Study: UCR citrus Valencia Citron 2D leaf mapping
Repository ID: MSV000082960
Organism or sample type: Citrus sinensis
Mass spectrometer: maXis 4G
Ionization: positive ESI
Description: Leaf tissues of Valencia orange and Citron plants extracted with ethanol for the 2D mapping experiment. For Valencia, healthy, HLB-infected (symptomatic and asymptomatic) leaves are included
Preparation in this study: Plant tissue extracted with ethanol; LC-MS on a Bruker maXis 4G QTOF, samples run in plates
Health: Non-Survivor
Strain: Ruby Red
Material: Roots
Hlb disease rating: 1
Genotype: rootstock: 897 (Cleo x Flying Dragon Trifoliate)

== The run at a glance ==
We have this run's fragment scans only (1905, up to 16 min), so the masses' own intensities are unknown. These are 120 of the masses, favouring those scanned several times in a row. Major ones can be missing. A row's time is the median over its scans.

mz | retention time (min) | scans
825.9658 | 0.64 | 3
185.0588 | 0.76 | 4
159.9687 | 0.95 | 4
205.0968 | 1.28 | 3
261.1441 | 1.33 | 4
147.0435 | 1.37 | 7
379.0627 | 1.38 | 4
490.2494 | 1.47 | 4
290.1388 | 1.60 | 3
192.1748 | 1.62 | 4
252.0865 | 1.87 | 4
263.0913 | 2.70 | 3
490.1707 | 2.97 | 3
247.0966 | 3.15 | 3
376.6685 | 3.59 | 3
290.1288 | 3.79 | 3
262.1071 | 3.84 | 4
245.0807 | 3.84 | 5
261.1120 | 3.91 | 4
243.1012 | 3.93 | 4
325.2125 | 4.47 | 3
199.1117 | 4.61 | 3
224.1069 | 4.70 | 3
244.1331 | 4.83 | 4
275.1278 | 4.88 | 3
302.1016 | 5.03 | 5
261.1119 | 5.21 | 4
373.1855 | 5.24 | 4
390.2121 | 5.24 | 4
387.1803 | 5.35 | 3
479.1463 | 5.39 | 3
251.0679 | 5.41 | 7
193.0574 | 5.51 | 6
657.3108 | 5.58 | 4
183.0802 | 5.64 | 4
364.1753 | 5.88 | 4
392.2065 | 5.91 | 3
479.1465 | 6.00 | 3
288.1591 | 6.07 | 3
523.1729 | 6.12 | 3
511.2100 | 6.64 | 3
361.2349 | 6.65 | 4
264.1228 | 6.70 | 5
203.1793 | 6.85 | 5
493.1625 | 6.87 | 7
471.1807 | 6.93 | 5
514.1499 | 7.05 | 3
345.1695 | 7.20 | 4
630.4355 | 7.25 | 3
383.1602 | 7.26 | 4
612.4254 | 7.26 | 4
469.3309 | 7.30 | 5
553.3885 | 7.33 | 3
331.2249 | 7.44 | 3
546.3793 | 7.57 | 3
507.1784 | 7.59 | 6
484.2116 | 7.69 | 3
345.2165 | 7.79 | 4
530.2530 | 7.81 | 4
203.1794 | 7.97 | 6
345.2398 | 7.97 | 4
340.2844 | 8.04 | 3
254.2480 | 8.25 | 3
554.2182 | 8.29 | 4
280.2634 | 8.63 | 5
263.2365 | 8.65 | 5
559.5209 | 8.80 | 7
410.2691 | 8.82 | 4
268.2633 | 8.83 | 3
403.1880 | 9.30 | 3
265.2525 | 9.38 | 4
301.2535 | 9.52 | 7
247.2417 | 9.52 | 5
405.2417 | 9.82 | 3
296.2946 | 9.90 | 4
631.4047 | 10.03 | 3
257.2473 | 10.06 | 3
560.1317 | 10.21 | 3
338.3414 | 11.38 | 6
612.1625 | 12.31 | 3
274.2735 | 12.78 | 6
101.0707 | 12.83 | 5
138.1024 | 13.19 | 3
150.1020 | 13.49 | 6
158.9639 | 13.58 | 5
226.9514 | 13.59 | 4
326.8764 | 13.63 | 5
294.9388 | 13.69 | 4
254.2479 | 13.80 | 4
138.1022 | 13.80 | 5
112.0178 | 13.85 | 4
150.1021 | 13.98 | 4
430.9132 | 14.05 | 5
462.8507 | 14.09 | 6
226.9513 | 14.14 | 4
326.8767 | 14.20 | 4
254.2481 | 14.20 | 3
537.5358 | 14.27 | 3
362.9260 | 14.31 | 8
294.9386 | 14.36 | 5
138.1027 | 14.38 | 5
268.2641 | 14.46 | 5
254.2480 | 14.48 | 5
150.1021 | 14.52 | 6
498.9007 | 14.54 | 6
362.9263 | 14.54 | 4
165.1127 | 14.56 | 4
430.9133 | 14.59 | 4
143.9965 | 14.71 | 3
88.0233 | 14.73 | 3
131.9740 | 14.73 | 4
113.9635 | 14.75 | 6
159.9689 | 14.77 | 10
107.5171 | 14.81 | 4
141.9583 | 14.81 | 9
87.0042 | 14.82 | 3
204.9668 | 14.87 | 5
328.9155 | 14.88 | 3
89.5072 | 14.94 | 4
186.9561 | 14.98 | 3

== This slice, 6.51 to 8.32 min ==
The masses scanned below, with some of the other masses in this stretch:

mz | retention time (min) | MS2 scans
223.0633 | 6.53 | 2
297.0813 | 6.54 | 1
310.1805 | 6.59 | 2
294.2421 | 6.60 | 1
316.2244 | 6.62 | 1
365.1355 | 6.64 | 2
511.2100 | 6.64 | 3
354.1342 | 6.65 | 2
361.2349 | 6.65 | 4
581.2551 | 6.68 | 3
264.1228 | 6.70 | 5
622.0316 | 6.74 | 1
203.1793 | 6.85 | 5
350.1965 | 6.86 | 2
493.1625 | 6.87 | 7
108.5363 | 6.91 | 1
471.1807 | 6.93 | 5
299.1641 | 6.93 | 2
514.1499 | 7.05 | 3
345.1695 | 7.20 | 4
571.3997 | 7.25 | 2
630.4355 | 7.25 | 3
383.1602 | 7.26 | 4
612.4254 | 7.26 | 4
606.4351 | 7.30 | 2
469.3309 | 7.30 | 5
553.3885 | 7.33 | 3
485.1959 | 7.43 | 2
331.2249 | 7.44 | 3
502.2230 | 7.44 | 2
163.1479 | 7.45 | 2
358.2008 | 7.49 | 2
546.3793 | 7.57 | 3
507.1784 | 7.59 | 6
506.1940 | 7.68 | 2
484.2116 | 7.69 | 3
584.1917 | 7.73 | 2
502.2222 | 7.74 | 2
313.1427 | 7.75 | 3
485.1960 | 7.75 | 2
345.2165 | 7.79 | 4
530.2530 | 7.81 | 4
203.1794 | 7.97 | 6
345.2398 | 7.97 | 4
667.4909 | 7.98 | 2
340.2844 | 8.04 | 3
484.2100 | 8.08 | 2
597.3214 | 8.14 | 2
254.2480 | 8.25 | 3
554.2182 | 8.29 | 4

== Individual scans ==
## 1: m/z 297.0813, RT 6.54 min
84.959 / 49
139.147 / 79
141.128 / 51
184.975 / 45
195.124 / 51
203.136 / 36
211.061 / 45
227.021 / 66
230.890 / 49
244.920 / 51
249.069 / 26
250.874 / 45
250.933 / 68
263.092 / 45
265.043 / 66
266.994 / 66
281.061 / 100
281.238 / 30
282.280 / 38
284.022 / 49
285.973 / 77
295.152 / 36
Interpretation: Losses from the precursor: H2S to 263.092. No confident formula. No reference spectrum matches.

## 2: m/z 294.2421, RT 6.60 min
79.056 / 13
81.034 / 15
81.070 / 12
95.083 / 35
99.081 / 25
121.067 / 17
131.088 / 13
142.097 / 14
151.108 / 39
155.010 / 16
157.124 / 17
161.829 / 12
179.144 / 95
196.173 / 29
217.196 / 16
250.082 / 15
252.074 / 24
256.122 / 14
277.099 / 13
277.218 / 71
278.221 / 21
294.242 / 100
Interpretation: Best ion formula, uncertain: C18H32NO2+.

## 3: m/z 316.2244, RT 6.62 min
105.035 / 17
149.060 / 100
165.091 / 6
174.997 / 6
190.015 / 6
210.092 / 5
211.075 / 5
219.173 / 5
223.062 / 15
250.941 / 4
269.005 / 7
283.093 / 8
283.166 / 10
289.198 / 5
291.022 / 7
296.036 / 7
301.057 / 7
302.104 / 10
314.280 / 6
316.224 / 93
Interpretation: Best ion formula, uncertain: C18H31NNaO2+. Another ion of the same compound would help confirm this.
Annotated peaks: m/z 316.224 C18H31NNaO2+ precursor; m/z 165.091 C10H13O2+; m/z 149.060 C9H9O2+; m/z 105.035 C7H5O+

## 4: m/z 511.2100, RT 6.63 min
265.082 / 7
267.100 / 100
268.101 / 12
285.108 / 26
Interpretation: Best ion formula, uncertain: C30H32NaO6+.
Annotated peaks: m/z 285.108 C15H18NaO4+; m/z 265.082 C15H14NaO3+

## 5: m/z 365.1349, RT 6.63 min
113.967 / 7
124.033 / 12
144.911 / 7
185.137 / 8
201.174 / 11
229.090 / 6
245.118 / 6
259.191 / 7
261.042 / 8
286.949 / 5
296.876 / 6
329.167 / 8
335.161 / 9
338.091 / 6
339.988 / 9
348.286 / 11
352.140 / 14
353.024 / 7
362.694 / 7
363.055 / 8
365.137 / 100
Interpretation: Composition C20H22NaO5+; not identified further. Another ion of the same compound would help confirm this.

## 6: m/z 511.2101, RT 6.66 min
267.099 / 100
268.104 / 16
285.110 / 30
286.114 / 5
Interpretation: Best ion formula, uncertain: C30H32NaO6+.

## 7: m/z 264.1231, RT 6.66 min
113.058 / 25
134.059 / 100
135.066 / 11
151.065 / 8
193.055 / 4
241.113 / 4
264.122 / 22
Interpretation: C14H18NO4+; most likely C14H17NO4 as [M+H]+. No structure assigned. A better scan would help confirm this.
Annotated peaks: m/z 264.122 C14H18NO4+ precursor; m/z 135.066 C5H11O4+; m/z 134.059 C8H8NO+

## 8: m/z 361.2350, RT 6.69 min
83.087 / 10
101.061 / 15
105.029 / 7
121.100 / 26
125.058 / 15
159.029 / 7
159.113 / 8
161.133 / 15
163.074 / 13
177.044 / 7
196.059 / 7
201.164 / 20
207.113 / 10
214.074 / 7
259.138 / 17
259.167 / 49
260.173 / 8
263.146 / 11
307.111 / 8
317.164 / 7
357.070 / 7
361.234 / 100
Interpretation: Composition C20H34NaO4+; not identified further. A better scan would help confirm this.

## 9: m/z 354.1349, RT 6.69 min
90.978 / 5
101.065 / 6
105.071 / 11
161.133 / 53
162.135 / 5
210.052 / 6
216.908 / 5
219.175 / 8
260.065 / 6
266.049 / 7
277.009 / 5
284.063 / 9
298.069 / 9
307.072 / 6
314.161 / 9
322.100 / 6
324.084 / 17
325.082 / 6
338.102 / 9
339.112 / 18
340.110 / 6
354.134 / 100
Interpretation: Best ion formula, uncertain: C20H20NO5+. A better scan would help confirm this.

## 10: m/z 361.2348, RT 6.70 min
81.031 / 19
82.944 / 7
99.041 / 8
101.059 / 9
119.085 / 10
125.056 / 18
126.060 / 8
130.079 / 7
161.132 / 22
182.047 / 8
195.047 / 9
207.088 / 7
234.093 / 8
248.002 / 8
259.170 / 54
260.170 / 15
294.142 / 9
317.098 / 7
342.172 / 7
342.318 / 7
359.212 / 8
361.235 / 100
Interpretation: C20H34NaO4+; most likely C20H34O4 as [M+Na]+. No structure assigned. Likely class: Prenol lipids. A better scan would help confirm this.
Annotated peaks: m/z 361.235 C20H34NaO4+ precursor; m/z 259.170 C17H23O2+; m/z 161.132 C12H17+; m/z 125.056 C5H10NaO2+; m/z 119.085 C9H11+; m/z 101.059 C5H9O2+; m/z 99.041 C3H8NaO2+; m/z 81.031 C3H6NaO+

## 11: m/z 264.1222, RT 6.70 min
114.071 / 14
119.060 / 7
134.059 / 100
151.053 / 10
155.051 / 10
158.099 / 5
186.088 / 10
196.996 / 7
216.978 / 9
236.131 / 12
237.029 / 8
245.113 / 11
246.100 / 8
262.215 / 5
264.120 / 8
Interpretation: C14H18NO4+; most likely C14H17NO4 as [M+H]+. No structure assigned. Likely class: Benzene and substituted derivatives. A better scan would help confirm this.
Annotated peaks: m/z 264.120 C14H18NO4+ precursor; m/z 151.053 C12H7+; m/z 134.059 C8H8NO+

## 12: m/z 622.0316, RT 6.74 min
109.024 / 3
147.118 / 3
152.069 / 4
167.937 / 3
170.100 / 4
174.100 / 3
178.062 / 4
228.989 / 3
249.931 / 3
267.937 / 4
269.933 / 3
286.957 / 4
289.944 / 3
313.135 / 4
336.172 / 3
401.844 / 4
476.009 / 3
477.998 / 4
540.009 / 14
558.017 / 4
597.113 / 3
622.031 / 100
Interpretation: Losses from the precursor: CH2O2 + H2O to 558.017. Low-mass fragments fit 147.118 C11H15+. No confident formula. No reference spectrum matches.

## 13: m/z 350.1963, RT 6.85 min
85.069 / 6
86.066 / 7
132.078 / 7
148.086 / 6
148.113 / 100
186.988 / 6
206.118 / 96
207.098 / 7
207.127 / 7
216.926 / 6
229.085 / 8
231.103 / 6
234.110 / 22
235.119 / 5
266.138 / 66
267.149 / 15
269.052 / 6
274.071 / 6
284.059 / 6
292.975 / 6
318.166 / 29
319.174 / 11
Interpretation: Best ion formula, uncertain: C19H28NO5+. A better scan would help confirm this.
Annotated peaks: m/z 318.166 C18H24NO4+ (CH4O lost); m/z 266.138 C14H20NO4+ (C5H8O lost); m/z 206.118 C12H16NO2+

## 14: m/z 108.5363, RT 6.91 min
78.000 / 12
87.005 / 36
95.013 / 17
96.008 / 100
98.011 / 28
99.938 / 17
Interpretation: No confident formula. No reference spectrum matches.

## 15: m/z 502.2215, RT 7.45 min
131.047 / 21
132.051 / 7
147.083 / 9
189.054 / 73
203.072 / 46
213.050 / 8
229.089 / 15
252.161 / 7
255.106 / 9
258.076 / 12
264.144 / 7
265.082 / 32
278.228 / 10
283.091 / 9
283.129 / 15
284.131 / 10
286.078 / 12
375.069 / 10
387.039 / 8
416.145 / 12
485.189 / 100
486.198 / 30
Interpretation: Best ion formula, uncertain: C30H32NO6+. Another ion of the same compound would help confirm this.

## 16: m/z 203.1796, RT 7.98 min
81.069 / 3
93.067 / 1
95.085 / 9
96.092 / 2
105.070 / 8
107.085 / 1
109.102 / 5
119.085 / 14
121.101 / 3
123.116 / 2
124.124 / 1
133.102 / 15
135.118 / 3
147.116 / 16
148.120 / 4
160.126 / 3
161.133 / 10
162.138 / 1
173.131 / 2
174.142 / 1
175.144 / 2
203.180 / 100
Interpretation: Composition C15H23+; not identified further.
Annotated peaks: m/z 203.180 C15H23+ precursor; m/z 173.131 C13H17+ (C2H6 lost); m/z 161.133 C12H17+ (C3H6 lost); m/z 147.116 C11H15+ (C4H8 lost); m/z 135.118 C10H15+ (C5H8 lost); m/z 133.102 C10H13+ (C5H10 lost); m/z 123.116 C9H15+ (C6H8 lost); m/z 121.101 C9H13+ (C6H10 lost); m/z 119.085 C9H11+ (C6H12 lost); m/z 109.102 C8H13+ (C7H10 lost); m/z 107.085 C8H11+ (C7H12 lost); m/z 105.070 C8H9+ (C7H14 lost); m/z 95.085 C7H11+; m/z 81.069 C6H9+

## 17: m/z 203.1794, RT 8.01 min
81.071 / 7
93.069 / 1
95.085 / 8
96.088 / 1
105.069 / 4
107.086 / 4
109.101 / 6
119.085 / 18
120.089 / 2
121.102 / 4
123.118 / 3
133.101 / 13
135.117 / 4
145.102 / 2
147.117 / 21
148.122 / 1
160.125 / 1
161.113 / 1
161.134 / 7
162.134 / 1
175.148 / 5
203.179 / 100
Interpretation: Composition C15H23+; not identified further.
Annotated peaks: m/z 203.179 C15H23+ precursor; m/z 175.148 C13H19+ (C2H4 lost); m/z 161.134 C12H17+ (C3H6 lost); m/z 147.117 C11H15+ (C4H8 lost); m/z 145.102 C11H13+ (C4H10 lost); m/z 135.117 C10H15+ (C5H8 lost); m/z 133.101 C10H13+ (C5H10 lost); m/z 121.102 C9H13+ (C6H10 lost); m/z 119.085 C9H11+ (C6H12 lost); m/z 109.101 C8H13+ (C7H10 lost); m/z 107.086 C8H11+ (C7H12 lost); m/z 105.069 C8H9+ (C7H14 lost); m/z 95.085 C7H11+; m/z 93.069 C7H9+; m/z 81.071 C6H9+

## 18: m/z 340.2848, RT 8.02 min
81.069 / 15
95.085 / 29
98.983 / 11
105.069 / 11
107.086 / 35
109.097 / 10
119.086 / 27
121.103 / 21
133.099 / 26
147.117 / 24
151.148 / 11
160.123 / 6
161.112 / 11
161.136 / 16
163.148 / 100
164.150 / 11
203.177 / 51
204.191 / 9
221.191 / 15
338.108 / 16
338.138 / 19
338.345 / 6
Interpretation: Composition C20H38NO3+; not identified further.
Annotated peaks: m/z 221.191 C15H25O+; m/z 163.148 C12H19+; m/z 151.148 C11H19+; m/z 147.117 C11H15+; m/z 119.086 C9H11+; m/z 107.086 C8H11+; m/z 105.069 C8H9+; m/z 95.085 C7H11+; m/z 81.069 C6H9+

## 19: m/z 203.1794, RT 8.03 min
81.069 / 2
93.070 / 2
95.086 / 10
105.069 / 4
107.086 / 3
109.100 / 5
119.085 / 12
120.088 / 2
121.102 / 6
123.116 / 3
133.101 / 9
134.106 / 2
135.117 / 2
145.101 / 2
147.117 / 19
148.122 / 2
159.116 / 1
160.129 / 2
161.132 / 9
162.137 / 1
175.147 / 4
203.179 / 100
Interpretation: Composition C15H23+; not identified further.
Annotated peaks: m/z 203.179 C15H23+ precursor; m/z 175.147 C13H19+ (C2H4 lost); m/z 161.132 C12H17+ (C3H6 lost); m/z 159.116 C12H15+ (C3H8 lost); m/z 147.117 C11H15+ (C4H8 lost); m/z 145.101 C11H13+ (C4H10 lost); m/z 135.117 C10H15+ (C5H8 lost); m/z 133.101 C10H13+ (C5H10 lost); m/z 123.116 C9H15+ (C6H8 lost); m/z 121.102 C9H13+ (C6H10 lost); m/z 119.085 C9H11+ (C6H12 lost); m/z 109.100 C8H13+ (C7H10 lost); m/z 107.086 C8H11+ (C7H12 lost); m/z 105.069 C8H9+ (C7H14 lost); m/z 95.086 C7H11+; m/z 93.070 C7H9+; m/z 81.069 C6H9+

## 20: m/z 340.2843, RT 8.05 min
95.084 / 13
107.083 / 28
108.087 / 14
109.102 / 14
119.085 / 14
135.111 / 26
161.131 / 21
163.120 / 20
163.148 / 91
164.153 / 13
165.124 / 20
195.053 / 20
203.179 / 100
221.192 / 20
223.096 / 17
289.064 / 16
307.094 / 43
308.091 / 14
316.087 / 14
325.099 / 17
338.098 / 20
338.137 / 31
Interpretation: Best ion formula, uncertain: C20H38NO3+. Some main peaks are unassigned, so the spectrum may be mixed.

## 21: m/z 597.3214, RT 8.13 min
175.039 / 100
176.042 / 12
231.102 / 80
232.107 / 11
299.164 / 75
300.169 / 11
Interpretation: Composition C38H45O6+; not identified further.
Annotated peaks: m/z 299.164 C19H23O3+; m/z 231.102 C14H15O3+; m/z 175.039 C10H7O3+

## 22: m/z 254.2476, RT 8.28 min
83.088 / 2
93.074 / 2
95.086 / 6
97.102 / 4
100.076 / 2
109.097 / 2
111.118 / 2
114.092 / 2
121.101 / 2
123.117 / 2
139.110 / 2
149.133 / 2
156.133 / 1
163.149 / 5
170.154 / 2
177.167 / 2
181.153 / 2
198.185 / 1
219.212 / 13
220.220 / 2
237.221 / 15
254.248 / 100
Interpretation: Composition C16H32NO+; not identified further. Likely class: Fatty Acyls.
Annotated peaks: m/z 254.248 C16H32NO+ precursor; m/z 237.221 C16H29O+ (NH3 lost); m/z 219.212 C16H27+ (H2O + NH3 lost); m/z 198.185 C12H24NO+ (C4H8 lost); m/z 170.154 C10H20NO+ (C6H12 lost); m/z 139.110 C9H15O+; m/z 123.117 C9H15+; m/z 121.101 C9H13+; m/z 114.092 C6H12NO+; m/z 111.118 C8H15+; m/z 100.076 C5H10NO+; m/z 97.102 C7H13+; m/z 95.086 C7H11+

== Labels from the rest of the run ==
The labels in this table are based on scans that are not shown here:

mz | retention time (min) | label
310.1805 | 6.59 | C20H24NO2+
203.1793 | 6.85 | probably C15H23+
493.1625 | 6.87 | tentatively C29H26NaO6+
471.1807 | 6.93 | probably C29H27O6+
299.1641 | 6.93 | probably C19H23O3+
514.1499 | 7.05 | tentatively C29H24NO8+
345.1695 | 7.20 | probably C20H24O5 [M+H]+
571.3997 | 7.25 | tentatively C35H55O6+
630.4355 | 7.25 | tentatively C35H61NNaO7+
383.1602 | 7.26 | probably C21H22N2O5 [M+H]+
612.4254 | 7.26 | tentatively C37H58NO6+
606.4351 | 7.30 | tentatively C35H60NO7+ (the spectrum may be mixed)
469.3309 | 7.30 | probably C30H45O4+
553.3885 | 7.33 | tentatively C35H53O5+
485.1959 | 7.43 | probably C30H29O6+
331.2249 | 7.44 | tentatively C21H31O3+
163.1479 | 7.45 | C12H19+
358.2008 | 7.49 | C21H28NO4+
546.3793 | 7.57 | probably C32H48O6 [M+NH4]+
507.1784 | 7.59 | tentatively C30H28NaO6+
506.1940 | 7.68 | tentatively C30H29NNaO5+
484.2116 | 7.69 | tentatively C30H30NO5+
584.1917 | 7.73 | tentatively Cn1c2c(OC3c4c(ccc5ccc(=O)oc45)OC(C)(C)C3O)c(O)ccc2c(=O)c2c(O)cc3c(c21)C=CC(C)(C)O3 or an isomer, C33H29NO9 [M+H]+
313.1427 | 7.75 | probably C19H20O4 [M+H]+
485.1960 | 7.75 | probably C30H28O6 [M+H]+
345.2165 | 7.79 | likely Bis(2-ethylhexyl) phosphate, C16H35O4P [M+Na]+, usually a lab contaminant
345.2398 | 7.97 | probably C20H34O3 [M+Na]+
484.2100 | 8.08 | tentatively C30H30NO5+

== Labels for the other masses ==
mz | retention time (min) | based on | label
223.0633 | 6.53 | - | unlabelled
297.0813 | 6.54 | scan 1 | unlabelled
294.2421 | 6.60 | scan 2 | tentatively C18H32NO2+
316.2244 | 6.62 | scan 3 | tentatively C18H31NNaO2+
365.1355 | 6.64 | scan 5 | probably C20H22NaO5+
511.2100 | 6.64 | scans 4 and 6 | tentatively C30H32NaO6+
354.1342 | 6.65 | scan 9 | tentatively C20H20NO5+
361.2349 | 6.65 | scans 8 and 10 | probably C20H34O4 [M+Na]+
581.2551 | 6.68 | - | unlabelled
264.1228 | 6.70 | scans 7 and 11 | probably C14H17NO4 [M+H]+
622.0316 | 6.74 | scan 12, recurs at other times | unlabelled (perhaps background, or a peak's tail)
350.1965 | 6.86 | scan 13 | tentatively C19H28NO5+
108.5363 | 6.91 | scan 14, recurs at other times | unlabelled (perhaps background, or a peak's tail)
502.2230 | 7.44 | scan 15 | tentatively C30H32NO6+
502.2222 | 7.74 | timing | probably [M+NH4]+ of the molecule that gives 485.1960 (C30H28O6)
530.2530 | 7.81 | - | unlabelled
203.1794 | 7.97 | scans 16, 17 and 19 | C15H23+
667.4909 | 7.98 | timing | probably [2M+Na]+ of the molecule that gives 345.2398 (C20H34O3)
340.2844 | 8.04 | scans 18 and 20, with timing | probably [M+NH4]+ of the molecule that gives 345.2398 (C20H34O3)
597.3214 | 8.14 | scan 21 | C38H45O6+
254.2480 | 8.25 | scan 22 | C16H32NO+
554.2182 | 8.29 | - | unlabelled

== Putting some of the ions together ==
- At 7.75 min, 2 masses probably come from one molecule, C30H28O6: 485.1960 [M+H]+ and 502.2222 [M+NH4]+.
- At 7.97 min, 3 masses probably come from one molecule, C20H34O3: 345.2398 [M+Na]+, 340.2844 [M+NH4]+ and 667.4909 [2M+Na]+.